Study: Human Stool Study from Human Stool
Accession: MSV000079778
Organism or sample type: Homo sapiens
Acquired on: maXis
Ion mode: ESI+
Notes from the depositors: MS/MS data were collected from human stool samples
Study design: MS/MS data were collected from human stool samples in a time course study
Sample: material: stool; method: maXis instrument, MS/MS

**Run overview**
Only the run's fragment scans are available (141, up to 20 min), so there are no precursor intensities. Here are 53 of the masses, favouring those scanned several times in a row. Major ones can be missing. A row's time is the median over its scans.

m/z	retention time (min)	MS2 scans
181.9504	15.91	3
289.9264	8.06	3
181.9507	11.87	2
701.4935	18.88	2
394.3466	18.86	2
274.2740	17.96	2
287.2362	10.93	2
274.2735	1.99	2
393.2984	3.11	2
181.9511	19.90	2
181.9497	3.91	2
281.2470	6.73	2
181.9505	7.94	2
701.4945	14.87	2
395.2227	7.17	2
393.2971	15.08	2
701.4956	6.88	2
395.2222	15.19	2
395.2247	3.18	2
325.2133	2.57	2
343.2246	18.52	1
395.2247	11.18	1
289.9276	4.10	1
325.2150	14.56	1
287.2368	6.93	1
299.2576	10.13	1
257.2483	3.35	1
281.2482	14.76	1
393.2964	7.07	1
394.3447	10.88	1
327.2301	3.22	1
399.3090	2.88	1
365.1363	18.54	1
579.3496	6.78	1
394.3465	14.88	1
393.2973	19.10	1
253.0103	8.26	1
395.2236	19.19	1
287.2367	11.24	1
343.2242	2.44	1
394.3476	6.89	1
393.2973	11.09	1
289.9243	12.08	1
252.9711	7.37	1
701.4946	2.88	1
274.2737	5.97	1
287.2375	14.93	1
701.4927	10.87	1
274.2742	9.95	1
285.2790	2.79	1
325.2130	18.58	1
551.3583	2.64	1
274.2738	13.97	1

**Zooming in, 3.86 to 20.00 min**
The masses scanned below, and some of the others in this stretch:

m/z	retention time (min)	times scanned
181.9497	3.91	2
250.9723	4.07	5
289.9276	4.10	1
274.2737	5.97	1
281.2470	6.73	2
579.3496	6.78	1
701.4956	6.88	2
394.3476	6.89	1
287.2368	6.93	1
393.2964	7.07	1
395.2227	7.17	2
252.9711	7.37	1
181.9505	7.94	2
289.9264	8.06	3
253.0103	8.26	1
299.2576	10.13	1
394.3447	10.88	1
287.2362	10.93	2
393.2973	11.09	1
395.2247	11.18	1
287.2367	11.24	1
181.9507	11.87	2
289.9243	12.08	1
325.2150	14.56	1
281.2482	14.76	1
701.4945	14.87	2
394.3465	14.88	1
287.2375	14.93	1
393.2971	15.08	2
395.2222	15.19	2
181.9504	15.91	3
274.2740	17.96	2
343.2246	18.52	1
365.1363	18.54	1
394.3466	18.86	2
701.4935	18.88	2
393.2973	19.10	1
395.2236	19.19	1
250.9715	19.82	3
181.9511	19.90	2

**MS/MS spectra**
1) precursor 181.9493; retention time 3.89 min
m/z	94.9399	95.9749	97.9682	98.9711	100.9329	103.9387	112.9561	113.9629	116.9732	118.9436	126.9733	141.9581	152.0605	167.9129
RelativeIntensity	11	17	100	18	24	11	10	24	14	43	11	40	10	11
Likely inorganic or metal-containing ion. (p = 0.80)

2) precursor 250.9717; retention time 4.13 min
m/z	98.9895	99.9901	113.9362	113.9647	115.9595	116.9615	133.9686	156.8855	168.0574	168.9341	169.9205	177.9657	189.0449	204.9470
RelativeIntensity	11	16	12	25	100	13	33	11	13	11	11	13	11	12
No confident formula. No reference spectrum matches.

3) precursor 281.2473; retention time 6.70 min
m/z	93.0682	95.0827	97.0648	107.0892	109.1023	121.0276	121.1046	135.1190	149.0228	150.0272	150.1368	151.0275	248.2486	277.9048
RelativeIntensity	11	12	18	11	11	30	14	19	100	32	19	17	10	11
Best ion formula, uncertain: C18H33O2+. Much of the strong signal is not assigned to this ion.

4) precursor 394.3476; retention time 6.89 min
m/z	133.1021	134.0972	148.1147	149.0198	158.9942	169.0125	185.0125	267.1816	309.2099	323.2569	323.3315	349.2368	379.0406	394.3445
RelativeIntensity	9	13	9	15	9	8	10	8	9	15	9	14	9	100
Best ion formula, uncertain: C28H44N+. A better scan would help confirm this.

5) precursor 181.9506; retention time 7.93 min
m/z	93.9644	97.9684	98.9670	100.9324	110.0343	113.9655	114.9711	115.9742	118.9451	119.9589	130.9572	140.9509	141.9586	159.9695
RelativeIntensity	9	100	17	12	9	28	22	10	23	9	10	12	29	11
Likely inorganic or metal-containing ion. A better scan would help confirm this. (p = 0.78)

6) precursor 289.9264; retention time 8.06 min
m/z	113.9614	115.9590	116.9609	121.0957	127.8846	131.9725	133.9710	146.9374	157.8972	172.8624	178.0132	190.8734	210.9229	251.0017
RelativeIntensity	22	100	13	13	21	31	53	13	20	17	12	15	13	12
No confident formula. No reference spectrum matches.

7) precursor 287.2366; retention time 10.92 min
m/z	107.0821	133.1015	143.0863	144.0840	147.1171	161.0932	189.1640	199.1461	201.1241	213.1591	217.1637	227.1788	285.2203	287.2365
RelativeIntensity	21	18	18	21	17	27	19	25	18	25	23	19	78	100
Best ion formula, uncertain: C20H31O+.

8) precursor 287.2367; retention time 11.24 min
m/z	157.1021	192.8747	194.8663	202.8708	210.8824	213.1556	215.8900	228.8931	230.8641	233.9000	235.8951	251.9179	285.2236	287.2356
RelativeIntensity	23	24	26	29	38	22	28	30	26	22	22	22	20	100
Best ion formula, uncertain: C20H31O+. Much of the strong signal is not assigned to this ion.

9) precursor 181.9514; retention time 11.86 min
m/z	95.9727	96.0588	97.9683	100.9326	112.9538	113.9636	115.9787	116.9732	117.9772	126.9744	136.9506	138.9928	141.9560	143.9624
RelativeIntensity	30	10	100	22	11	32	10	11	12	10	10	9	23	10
Likely inorganic or metal-containing ion. (p = 0.80)

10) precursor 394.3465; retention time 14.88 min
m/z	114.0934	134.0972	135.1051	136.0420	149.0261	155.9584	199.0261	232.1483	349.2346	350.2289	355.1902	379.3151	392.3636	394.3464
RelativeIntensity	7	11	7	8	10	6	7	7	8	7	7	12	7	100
Best ion formula, uncertain: C28H44N+. A better scan would help confirm this.

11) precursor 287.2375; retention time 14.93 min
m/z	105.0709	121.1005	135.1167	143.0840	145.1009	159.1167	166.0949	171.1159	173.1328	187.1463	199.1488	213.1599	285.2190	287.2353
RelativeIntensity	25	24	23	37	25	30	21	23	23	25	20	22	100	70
Ion formula C20H31O+; adduct and structure open.

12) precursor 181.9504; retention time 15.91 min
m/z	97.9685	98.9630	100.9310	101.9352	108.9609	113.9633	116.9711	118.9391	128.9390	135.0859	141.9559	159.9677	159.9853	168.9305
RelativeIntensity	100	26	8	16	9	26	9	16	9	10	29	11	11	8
Likely inorganic or metal-containing ion. A better scan would help confirm this. (p = 0.78)

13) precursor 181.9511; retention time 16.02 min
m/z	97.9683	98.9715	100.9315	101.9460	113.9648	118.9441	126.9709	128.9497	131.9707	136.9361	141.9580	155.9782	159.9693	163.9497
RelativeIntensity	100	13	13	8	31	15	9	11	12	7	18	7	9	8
Likely inorganic or metal-containing ion. (p = 0.80)

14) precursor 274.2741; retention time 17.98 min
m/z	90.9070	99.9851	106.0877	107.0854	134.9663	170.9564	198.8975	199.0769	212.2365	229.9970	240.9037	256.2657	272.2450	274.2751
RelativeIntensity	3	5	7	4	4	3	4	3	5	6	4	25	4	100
Best ion formula, uncertain: C16H36NO2+.

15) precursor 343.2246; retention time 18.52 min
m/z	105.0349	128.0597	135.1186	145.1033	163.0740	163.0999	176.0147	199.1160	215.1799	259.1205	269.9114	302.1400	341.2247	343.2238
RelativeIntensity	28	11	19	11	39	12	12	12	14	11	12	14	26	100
Fragments with one fitting formula: 135.1186 C10H15+. No confident formula. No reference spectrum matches.

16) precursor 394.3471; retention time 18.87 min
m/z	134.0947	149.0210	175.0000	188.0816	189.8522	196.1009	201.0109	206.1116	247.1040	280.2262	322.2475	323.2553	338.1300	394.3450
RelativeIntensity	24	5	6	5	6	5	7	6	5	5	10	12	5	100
Best ion formula, uncertain: C28H44N+. A better scan would help confirm this.

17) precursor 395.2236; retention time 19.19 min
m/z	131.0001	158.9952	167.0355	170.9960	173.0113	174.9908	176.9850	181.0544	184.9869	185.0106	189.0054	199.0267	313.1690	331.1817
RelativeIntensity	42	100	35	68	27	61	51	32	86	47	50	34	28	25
No confident formula. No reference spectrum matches.

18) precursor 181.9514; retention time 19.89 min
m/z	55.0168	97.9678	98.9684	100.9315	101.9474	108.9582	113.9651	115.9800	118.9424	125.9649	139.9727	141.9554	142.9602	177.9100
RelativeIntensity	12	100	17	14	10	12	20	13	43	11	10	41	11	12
Likely inorganic or metal-containing ion. (p = 0.80)

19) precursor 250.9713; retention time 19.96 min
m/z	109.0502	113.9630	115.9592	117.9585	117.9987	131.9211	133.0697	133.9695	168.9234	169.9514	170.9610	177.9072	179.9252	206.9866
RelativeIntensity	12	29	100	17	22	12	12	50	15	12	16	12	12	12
Formula candidates: C3H9O9P2+, score 0.15. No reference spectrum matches.

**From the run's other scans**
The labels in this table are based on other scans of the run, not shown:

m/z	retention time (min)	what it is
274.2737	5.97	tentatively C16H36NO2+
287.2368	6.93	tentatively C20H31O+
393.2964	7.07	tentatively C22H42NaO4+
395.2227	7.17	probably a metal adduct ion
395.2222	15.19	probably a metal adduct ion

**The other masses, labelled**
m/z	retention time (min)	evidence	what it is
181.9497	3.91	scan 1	probably an inorganic or metal-containing ion
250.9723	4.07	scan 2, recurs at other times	unknown (perhaps background, or a peak's tail)
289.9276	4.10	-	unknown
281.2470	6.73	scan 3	tentatively C18H33O2+ (the spectrum may be mixed)
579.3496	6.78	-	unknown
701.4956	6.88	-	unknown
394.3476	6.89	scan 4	tentatively C28H44N+
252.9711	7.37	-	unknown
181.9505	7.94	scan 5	probably an inorganic or metal-containing ion
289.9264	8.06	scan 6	unknown
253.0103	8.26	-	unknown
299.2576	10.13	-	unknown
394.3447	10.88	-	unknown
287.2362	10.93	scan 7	tentatively C20H31O+
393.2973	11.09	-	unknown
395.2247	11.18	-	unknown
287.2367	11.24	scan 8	tentatively C20H31O+ (the spectrum may be mixed)
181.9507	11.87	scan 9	probably an inorganic or metal-containing ion
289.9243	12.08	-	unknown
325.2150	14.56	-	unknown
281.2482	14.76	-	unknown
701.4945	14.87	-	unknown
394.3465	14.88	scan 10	tentatively C28H44N+
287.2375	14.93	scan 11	probably C20H31O+
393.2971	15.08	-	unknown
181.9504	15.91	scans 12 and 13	probably an inorganic or metal-containing ion
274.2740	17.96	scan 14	tentatively C16H36NO2+
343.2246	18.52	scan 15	unknown
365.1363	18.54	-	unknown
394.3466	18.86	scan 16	tentatively C28H44N+
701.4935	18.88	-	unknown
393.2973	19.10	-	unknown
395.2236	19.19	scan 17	unknown
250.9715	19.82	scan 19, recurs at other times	unknown (perhaps background, or a peak's tail)
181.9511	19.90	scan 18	probably an inorganic or metal-containing ion